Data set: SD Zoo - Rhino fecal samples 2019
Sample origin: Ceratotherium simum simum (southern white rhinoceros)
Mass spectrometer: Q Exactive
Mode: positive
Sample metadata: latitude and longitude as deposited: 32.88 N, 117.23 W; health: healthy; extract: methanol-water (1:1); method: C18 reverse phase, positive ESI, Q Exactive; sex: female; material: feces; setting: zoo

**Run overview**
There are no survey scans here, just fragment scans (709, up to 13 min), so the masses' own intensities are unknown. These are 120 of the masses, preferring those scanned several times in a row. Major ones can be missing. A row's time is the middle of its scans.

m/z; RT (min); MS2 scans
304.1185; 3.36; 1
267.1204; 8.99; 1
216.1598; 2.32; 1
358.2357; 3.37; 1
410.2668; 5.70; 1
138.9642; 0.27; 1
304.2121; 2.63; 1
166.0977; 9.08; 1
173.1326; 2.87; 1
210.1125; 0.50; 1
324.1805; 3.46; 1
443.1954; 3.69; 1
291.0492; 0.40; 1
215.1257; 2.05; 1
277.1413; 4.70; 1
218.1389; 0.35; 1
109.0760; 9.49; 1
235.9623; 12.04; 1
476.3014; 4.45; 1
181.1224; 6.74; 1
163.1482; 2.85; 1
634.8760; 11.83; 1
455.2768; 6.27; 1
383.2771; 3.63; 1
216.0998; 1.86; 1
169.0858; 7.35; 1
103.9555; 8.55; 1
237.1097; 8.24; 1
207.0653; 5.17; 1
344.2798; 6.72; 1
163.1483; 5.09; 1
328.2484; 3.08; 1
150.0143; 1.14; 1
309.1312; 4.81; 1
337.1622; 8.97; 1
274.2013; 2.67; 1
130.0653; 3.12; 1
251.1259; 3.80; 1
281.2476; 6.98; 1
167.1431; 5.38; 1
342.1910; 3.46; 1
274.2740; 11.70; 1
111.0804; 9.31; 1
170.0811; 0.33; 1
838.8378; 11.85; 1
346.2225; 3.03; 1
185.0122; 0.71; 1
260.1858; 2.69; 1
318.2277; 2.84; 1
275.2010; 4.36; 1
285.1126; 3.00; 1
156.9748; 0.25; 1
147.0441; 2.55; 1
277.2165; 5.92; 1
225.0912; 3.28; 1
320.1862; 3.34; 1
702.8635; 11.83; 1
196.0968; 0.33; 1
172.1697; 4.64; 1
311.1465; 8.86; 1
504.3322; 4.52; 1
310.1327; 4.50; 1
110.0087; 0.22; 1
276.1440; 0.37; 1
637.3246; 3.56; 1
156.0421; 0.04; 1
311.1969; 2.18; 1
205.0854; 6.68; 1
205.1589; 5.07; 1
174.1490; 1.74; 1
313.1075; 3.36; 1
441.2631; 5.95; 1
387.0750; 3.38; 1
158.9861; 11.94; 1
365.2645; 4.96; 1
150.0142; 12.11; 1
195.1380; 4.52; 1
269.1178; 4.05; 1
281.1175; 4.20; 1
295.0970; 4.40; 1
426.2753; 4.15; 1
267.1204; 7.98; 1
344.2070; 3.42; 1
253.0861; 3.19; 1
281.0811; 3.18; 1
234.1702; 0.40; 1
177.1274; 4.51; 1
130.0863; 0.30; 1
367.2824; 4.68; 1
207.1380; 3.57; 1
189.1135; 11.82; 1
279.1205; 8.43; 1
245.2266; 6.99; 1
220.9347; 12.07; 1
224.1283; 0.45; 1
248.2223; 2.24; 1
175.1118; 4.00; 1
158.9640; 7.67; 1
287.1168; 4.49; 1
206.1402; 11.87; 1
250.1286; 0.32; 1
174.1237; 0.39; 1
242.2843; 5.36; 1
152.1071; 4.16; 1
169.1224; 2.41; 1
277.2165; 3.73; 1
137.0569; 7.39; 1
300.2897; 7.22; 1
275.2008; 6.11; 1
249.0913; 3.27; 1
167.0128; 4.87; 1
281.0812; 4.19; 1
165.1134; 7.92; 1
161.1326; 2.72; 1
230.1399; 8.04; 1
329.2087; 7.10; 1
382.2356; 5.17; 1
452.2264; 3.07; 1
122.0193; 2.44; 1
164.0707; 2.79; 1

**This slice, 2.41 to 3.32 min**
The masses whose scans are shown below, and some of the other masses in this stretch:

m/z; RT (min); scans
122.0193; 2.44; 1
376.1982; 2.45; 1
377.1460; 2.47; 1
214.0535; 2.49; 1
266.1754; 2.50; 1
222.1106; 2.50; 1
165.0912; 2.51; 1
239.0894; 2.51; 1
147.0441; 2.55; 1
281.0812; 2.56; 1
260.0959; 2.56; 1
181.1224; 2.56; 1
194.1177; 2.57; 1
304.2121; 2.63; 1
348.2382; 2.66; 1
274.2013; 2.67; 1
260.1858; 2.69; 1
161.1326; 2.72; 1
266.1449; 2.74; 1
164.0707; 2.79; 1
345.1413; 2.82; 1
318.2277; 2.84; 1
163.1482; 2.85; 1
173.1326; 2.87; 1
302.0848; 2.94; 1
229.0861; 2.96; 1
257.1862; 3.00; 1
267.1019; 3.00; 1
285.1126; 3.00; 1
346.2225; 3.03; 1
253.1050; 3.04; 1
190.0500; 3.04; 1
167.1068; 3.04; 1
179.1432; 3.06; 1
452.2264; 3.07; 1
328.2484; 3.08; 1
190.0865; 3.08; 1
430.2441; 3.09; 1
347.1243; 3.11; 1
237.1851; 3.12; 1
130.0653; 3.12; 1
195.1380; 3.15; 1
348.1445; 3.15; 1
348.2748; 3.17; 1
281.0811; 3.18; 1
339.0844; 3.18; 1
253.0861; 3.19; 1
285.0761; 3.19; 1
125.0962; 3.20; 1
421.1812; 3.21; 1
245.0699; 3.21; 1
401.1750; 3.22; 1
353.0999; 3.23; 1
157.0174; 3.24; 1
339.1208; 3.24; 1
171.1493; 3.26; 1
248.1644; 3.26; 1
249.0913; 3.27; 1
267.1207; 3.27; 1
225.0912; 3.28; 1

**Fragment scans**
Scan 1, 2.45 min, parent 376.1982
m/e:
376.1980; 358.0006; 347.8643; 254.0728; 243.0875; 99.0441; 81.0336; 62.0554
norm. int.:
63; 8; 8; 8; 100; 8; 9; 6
Tentative composition C18H26N5O4+.
Fragment ions: 376.1980 = C18H26N5O4+ precursor | 243.0875 = C12H11N4O2+ (C6H15NO2 lost) | 99.0441 = C5H7O2+ | 81.0336 = C5H5O+

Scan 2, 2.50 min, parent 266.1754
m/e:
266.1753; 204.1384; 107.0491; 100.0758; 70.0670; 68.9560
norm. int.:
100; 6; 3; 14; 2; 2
Ion C15H24NO3+, likely [M+H]+ of C15H23NO3; structure open.
Fragment ions: 266.1753 = C15H24NO3+ precursor | 204.1384 = C13H18NO+ (C2H6O2 lost) | 107.0491 = C7H7O+ (C8H17NO2 lost) | 100.0758 = C5H10NO+ (C10H14O2 lost)

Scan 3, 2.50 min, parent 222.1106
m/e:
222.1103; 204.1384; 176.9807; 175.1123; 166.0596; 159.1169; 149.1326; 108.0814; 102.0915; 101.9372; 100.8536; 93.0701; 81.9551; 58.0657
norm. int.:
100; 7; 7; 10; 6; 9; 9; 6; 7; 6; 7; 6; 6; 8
Tentative composition C10H17NNaO3+. Another ion of the same compound would help confirm this.

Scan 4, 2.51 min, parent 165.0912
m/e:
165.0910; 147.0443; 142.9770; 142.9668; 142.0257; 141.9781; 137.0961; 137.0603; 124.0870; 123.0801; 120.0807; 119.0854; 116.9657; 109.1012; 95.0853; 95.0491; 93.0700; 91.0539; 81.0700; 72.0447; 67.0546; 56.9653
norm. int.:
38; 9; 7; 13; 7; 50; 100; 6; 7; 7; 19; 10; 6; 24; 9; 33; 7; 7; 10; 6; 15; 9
Losses from the precursor: CO to 137.0961. Fragments with one fitting formula: 137.0961 C9H13O+, 137.0603 C8H9O2+, 124.0870 C6H10N3+, 123.0801 C8H11O+, 120.0807 C8H10N+, 119.0854 C9H11+, 109.1012 C8H13+, 95.0853 C7H11+, 95.0491 C6H7O+, 93.0700 C7H9+, 91.0539 C7H7+, 81.0700 C6H9+, 67.0546 C5H7+. Formula: undetermined. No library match.

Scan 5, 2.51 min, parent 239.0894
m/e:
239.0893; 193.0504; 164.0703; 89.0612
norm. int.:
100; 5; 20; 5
Tentative composition C10H16NaO5+. Another ion of the same compound would help confirm this.

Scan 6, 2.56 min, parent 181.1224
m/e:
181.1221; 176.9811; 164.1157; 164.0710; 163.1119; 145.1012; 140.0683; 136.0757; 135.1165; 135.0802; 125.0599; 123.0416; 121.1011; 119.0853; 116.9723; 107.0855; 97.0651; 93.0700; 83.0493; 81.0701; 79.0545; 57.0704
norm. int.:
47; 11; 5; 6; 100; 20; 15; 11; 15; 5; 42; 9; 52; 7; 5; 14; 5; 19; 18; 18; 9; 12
Ion C11H17O2+, likely [M+H]+ of C11H16O2; structure open.
Chance of each structure for C11H16O2 [M+H]+: 0.30 Dihydroactinidiolide, CC1(C)CCCC2(C)OC(=O)C=C12 | 0.05 4-(4-methylpent-3-enyl)-2,3-dihydropyran-6-one, CC(C)=CCCC1=CC(=O)OCC1 | 0.65 none of these
Fragment ions: 181.1221 = C11H17O2+ precursor | 163.1119 = C11H15O+ (H2O lost) | 145.1012 = C11H13+ (2 H2O lost) | 135.1165 = C10H15+ (CH2O2 lost) | 135.0802 = C9H11O+ (C2H6O lost) | 125.0599 = C7H9O2+ (C4H8 lost) | 121.1011 = C9H13+ (C2H4O2 lost) | 119.0853 = C9H11+ (C2H6O2 lost) | 107.0855 = C8H11+ (C3H6O2 lost) | 97.0651 = C6H9O+ (C5H8O lost) | 93.0700 = C7H9+ (C4H8O2 lost) | 83.0493 = C5H7O+ (C6H10O lost) | 81.0701 = C6H9+ (C5H8O2 lost) | 79.0545 = C6H7+ (C5H10O2 lost) | 57.0704 = C4H9+ (C7H8O2 lost)

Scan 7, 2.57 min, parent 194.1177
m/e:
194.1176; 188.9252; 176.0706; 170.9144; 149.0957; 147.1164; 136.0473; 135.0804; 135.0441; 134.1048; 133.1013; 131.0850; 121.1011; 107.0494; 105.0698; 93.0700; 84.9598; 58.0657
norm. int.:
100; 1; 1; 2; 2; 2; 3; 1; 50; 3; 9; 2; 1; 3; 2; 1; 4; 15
Tentatively (4-carboxyphenyl)methyl-trimethylazanium, C[N+](C)(C)Cc1ccc(C(=O)O)cc1 (C11H16NO2, [M]+).
Chance of each structure for C11H16NO2 [M]+: 0.55 (4-carboxyphenyl)methyl-trimethylazanium, C[N+](C)(C)Cc1ccc(C(=O)O)cc1 | 0.06 (3-carboxyphenyl)methyl-trimethylazanium, C[N+](C)(C)Cc1cccc(C(=O)O)c1 | 0.39 none of these
Fragment ions: 194.1176 = C11H16NO2+ precursor | 135.0441 = C8H7O2+ (C3H9N lost) | 133.1013 = C10H13+ (CH3NO2 lost) | 107.0494 = C7H7O+ (C4H9NO lost) | 58.0657 = C3H8N+ (C8H8O2 lost)

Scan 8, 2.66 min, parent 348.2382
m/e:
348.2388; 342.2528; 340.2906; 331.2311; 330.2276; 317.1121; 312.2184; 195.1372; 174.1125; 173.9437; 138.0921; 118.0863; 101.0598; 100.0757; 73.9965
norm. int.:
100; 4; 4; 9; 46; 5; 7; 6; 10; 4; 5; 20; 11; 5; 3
Ion C17H34NO6+, likely [M+H]+ of C17H33NO6; structure open.
Fragment ions: 348.2388 = C17H34NO6+ precursor | 330.2276 = C17H32NO5+ (H2O lost) | 174.1125 = C8H16NO3+ (C9H18O3 lost) | 138.0921 = C8H12NO+ | 118.0863 = C5H12NO2+ | 101.0598 = C5H9O2+ | 100.0757 = C5H10NO+

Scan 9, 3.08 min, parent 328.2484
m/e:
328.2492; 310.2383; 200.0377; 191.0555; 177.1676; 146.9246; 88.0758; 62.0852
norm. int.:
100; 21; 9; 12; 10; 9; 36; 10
Tentative composition C18H34NO4+.
Chance of each structure for C18H33NO4 [M+H]+: 0.17 14-morpholin-4-yl-14-oxotetradecanoic acid, O=C(O)CCCCCCCCCCCCC(=O)N1CCOCC1 | 0.05 CC1(C)C2CCC1(C)C(O)C2N1CCOCCOCCOCC1 | 0.78 none of these
Fragment ions: 328.2492 = C18H34NO4+ precursor | 310.2383 = C18H32NO3+ (H2O lost) | 88.0758 = C4H10NO+

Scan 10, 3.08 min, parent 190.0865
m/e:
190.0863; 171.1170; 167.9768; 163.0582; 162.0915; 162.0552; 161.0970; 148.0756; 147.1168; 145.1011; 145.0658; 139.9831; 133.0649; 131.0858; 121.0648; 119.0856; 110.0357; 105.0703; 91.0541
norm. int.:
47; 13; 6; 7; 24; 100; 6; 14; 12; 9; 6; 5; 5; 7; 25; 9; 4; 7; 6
Tentative composition C11H12NO2+.
Fragment ions: 190.0863 = C11H12NO2+ precursor | 162.0915 = C10H12NO+ (CO lost) | 162.0552 = C9H8NO2+ (C2H4 lost) | 148.0756 = C9H10NO+ (C2H2O lost) | 145.0658 = C10H9O+ (CH3NO lost) | 133.0649 = C9H9O+ (C2H3NO lost) | 131.0858 = C10H11+ (CHNO2 lost) | 121.0648 = C8H9O+ (C3H3NO lost) | 119.0856 = C9H11+ (C2HNO2 lost) | 105.0703 = C8H9+ (C3H3NO2 lost) | 91.0541 = C7H7+ (C4H5NO2 lost)

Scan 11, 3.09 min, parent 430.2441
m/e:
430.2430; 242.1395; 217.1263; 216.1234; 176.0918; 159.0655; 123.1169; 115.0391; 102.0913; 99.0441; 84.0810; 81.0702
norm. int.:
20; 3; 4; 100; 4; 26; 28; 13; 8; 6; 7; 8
[M+H]+ of C21H35NO8, probably COC(=O)CCC(=O)OCCN1C(C)(C)CC(OC(=O)CCC(=O)OC)CC1(C)C.
Chance of each structure for C21H35NO8 [M+H]+: 0.78 COC(=O)CCC(=O)OCCN1C(C)(C)CC(OC(=O)CCC(=O)OC)CC1(C)C | 0.22 none of these
Fragment ions: 430.2430 = C21H36NO8+ precursor | 216.1234 = C10H18NO4+ | 176.0918 = C7H14NO4+ | 159.0655 = C7H11O4+ (piece *CCOC(=O)CCC(=O)OC) | 123.1169 = C9H15+ | 115.0391 = C5H7O3+ (piece *C(=O)CCC(=O)OC) | 102.0913 = C5H12NO+ | 99.0441 = C5H7O2+ | 84.0810 = C5H10N+ tetrahydropyridinium (piperidine type) | 81.0702 = C6H9+

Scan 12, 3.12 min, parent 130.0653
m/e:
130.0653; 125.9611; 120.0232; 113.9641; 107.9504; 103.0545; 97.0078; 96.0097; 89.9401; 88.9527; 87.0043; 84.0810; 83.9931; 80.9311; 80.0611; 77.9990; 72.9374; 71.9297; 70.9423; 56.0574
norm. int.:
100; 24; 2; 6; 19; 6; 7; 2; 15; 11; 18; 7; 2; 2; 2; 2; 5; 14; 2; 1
Tentative composition C9H8N+. Much of the strong signal is not assigned to this ion.

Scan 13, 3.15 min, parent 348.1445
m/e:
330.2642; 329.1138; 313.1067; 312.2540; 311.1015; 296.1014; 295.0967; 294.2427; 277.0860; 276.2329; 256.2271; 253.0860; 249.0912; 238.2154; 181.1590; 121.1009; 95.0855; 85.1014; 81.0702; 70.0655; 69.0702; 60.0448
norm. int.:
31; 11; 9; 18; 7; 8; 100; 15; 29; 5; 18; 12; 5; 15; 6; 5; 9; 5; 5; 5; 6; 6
Ion C18H22NO6+, likely [M+NH4]+ of C18H18O6; structure open.
Chance of each structure for C18H18O6 [M+NH4]+: 0.11 O=C(O)CCc1ccc(O)c(-c2cc(CCC(=O)O)ccc2O)c1 | 0.89 none of these
Fragment ions: 313.1067 = C18H17O5+ (H2O + NH3 lost) | 295.0967 = C18H15O4+ (2 H2O + NH3 lost) | 277.0860 = C18H13O3+ | 253.0860 = C16H13O3+ | 249.0912 = C17H13O2+ | 121.1009 = C9H13+ | 95.0855 = C7H11+ | 85.1014 = C6H13+ | 81.0702 = C6H9+ | 69.0702 = C5H9+

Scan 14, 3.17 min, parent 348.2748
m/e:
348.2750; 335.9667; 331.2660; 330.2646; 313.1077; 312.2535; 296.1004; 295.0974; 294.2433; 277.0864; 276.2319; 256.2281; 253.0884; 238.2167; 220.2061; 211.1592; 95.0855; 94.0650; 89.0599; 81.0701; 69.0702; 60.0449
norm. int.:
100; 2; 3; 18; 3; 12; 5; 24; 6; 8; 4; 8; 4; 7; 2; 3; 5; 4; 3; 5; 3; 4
Ion C18H38NO5+, likely [M+H]+ of C18H37NO5; structure open.
Chance of each structure for C18H37NO5 [M+H]+: 0.18 OCCCCCCCCCCCCC(O)C1NC(CO)C(O)C1O | 0.13 Broussonetine M, OCCCC(O)CCCCCCCCCC1NC(CO)C(O)C1O | 0.08 OCCCCC(O)CCCCCCCCC1NC(CO)C(O)C1O | 0.61 none of these
Fragment ions: 348.2750 = C18H38NO5+ precursor | 330.2646 = C18H36NO4+ (H2O lost) | 312.2535 = C18H34NO3+ (2 H2O lost) | 294.2433 = C18H32NO2+ (3 H2O lost) | 276.2319 = C18H30NO+ | 256.2281 = C15H30NO2+ (C3H8O3 lost) | 238.2167 = C15H28NO+ | 220.2061 = C15H26N+ | 95.0855 = C7H11+ | 94.0650 = C6H8N+ | 81.0701 = C6H9+ | 69.0702 = C5H9+ | 60.0449 = C2H6NO+

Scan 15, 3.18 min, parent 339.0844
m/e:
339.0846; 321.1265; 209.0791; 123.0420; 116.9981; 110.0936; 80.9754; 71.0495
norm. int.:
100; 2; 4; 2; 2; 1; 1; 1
Tentative composition C17H16NaO6+.

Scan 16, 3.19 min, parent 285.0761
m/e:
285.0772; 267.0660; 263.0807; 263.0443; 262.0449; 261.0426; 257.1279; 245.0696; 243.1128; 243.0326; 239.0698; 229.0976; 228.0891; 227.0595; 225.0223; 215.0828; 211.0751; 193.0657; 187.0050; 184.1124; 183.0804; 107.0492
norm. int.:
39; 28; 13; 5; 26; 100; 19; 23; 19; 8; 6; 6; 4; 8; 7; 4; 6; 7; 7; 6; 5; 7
Ion formula C16H13O5+; adduct and structure open. A better scan would help confirm this. Much of the strong signal is not assigned to this ion.

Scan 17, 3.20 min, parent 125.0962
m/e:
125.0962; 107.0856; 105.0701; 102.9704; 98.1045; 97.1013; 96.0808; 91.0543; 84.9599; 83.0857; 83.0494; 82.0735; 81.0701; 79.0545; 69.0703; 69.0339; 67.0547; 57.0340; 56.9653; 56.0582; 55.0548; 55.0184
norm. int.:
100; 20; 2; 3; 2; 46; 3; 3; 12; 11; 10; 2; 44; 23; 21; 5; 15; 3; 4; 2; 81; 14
Ion C8H13O+, likely [M+H]+ of C8H12O; structure open.
Fragment ions: 125.0962 = C8H13O+ precursor | 107.0856 = C8H11+ (H2O lost) | 97.1013 = C7H13+ (CO lost) | 83.0857 = C6H11+ (C2H2O lost) | 83.0494 = C5H7O+ (C3H6 lost) | 81.0701 = C6H9+ (C2H4O lost) | 79.0545 = C6H7+ (C2H6O lost) | 69.0703 = C5H9+ (C3H4O lost) | 69.0339 = C4H5O+ (C4H8 lost) | 67.0547 = C5H7+ (C3H6O lost) | 55.0548 = C4H7+ (C4H6O lost) | 55.0184 = C3H3O+ (C5H10 lost)

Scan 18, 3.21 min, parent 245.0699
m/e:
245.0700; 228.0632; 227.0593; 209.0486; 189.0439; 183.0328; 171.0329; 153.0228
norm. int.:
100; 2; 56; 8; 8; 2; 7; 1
Likely metal adduct ion.

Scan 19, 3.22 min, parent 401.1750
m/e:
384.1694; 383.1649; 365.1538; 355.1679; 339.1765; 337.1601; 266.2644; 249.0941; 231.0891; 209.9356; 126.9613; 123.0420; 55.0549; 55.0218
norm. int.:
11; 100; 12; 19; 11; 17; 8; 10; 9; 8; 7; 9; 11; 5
Losses from the precursor: H2O to 383.1649, 2 H2O to 365.1538, CH2O2 + H2O to 337.1601. Formula: undetermined. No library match.

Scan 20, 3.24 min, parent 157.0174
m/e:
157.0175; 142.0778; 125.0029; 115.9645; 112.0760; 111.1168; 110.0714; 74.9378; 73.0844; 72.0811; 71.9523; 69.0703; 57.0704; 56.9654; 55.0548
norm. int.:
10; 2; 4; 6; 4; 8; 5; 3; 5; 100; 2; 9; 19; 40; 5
Likely inorganic or metal-containing ion. A better scan would help confirm this.

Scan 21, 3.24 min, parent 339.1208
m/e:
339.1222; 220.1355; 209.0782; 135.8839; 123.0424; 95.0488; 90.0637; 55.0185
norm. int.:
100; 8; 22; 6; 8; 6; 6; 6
Tentative composition C18H20NaO5+. A better scan would help confirm this.
Fragment ions: 339.1222 = C18H20NaO5+ precursor | 209.0782 = C9H14NaO4+ (C9H6O lost) | 123.0424 = C5H8NaO2+ | 95.0488 = C6H7O+ | 55.0185 = C3H3O+

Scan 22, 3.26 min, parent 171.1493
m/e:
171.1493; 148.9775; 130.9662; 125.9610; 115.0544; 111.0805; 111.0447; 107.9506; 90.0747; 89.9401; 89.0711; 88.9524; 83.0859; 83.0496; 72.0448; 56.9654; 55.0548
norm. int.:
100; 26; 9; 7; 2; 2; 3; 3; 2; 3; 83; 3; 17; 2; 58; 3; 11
Tentatively 3-Cyclohexyl-1,1-dimethylurea, CN(C)C(=O)NC1CCCCC1 (C9H18N2O, [M+H]+).
Chance of each structure for C9H18N2O [M+H]+: 0.61 3-Cyclohexyl-1,1-dimethylurea, CN(C)C(=O)NC1CCCCC1 | 0.39 none of these
Fragment ions: 171.1493 = C9H19N2O+ precursor | 89.0711 = C3H9N2O+ (C6H10 lost) | 83.0859 = C6H11+ (C3H8N2O lost) | 72.0448 = C3H6NO+ (C6H13N lost) | 55.0548 = C4H7+ (C5H12N2O lost)

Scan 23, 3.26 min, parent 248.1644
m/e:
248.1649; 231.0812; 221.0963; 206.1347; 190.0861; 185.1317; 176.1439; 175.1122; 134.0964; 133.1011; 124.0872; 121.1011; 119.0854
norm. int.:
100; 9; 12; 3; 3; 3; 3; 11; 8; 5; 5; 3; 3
Ion formula C15H22NO2+; adduct and structure open. A better scan would help confirm this.
Fragment ions: 248.1649 = C15H22NO2+ precursor | 190.0861 = C11H12NO2+ (C4H10 lost) | 185.1317 = C14H17+ (CH5NO2 lost) | 176.1439 = C12H18N+ (C3H4O2 lost) | 175.1122 = C12H15O+ (C3H7NO lost) | 134.0964 = C9H12N+ (C6H10O2 lost) | 133.1011 = C10H13+ (C5H9NO2 lost) | 121.1011 = C9H13+ (C6H9NO2 lost) | 119.0854 = C9H11+ (C6H11NO2 lost)

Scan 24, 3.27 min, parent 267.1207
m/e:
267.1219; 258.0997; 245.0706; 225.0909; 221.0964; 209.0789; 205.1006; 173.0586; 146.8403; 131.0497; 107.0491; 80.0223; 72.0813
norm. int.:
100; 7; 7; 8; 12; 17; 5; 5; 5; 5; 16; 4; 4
Tentative composition C12H20NaO5+. Another ion of the same compound would help confirm this.

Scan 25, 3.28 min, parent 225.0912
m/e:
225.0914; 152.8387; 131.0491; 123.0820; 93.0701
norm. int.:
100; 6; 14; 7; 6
Ion C15H13O2+, likely [M+H]+ of C15H12O2; structure open.
Chance of each structure for C15H12O2 [M+H]+: 0.27 4'-Hydroxychalcone, O=C(C=Cc1ccccc1)c1ccc(O)cc1 | 0.04 phenyl (E)-3-phenylprop-2-enoate, O=C(C=Cc1ccccc1)Oc1ccccc1 | 0.69 none of these
Fragment ions: 225.0914 = C15H13O2+ precursor | 131.0491 = C9H7O+ (C6H6O lost) | 93.0701 = C7H9+ (C8H4O2 lost)

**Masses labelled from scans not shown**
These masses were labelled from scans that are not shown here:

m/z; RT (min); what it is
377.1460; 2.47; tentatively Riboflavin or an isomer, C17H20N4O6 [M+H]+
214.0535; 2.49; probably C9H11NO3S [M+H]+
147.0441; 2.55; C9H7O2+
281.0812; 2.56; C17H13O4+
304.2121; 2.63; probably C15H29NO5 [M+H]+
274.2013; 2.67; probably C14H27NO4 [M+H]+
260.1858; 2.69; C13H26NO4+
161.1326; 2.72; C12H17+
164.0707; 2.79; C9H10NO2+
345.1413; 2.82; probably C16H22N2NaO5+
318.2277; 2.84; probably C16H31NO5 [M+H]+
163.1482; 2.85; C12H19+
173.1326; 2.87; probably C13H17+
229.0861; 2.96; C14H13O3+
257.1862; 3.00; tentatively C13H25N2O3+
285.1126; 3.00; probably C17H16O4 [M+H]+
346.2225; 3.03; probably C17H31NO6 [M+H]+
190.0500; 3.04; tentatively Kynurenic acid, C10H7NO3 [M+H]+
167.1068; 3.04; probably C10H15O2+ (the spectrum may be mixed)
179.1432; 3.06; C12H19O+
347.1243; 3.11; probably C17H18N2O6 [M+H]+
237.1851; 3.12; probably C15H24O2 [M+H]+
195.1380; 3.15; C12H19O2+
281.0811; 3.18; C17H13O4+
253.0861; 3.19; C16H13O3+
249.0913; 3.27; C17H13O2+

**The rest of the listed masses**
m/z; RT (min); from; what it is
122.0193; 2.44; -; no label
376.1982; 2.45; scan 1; tentatively C18H26N5O4+
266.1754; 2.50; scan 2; probably C15H23NO3 [M+H]+
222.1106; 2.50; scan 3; tentatively C10H17NNaO3+
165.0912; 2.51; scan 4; no label
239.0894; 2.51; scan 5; tentatively C10H16NaO5+
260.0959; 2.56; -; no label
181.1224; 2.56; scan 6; probably C11H16O2 [M+H]+
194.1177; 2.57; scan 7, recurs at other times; tentatively (4-carboxyphenyl)methyl-trimethylazanium, C11H16NO2 [M]+, usually a lab contaminant (perhaps background, or a peak's tail)
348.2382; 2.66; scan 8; probably C17H33NO6 [M+H]+
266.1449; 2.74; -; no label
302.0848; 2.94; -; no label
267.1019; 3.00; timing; probably [M+H-H2O]+ of the molecule that gives 285.1126 (C17H16O4)
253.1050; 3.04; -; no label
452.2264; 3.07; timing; probably [M+Na]+ of the molecule that gives 430.2441 (C21H35NO8), usually a lab contaminant
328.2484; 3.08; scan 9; tentatively C18H34NO4+
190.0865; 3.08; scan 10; tentatively C11H12NO2+
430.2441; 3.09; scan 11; likely COC(=O)CCC(=O)OCCN1C(C)(C)CC(OC(=O)CCC(=O)OC)CC1(C)C, C21H35NO8 [M+H]+, usually a lab contaminant
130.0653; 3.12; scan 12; tentatively C9H8N+ (the spectrum may be mixed)
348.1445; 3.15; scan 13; probably C18H18O6 [M+NH4]+
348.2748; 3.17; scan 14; probably C18H37NO5 [M+H]+
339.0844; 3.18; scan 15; tentatively C17H16NaO6+
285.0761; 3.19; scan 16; probably C16H13O5+ (the spectrum may be mixed)
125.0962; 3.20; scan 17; probably C8H12O [M+H]+
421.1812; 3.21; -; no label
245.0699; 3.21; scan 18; probably a metal adduct ion
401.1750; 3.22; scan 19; no label
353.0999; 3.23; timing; probably [M+Na]+ of the molecule that gives 348.1445 (C18H18O6)
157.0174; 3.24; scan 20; probably an inorganic or metal-containing ion
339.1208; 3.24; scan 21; tentatively C18H20NaO5+
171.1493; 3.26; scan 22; tentatively 3-Cyclohexyl-1,1-dimethylurea, C9H18N2O [M+H]+
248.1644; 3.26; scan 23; probably C15H22NO2+
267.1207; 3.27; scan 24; tentatively C12H20NaO5+
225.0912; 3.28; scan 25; probably C15H12O2 [M+H]+

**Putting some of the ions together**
- At 3.00 min, 2 masses probably come from one molecule, C17H16O4: 285.1126 [M+H]+ and 267.1019 [M+H-H2O]+.
- At 3.09 min, 2 masses probably come from one molecule, likely COC(=O)CCC(=O)OCCN1C(C)(C)CC(OC(=O)CCC(=O)OC)CC1(C)C (C21H35NO8), usually a lab contaminant: 430.2441 [M+H]+ and 452.2264 [M+Na]+.
- At 3.15 min, 2 masses probably come from one molecule, C18H18O6: 348.1445 [M+NH4]+ and 353.0999 [M+Na]+.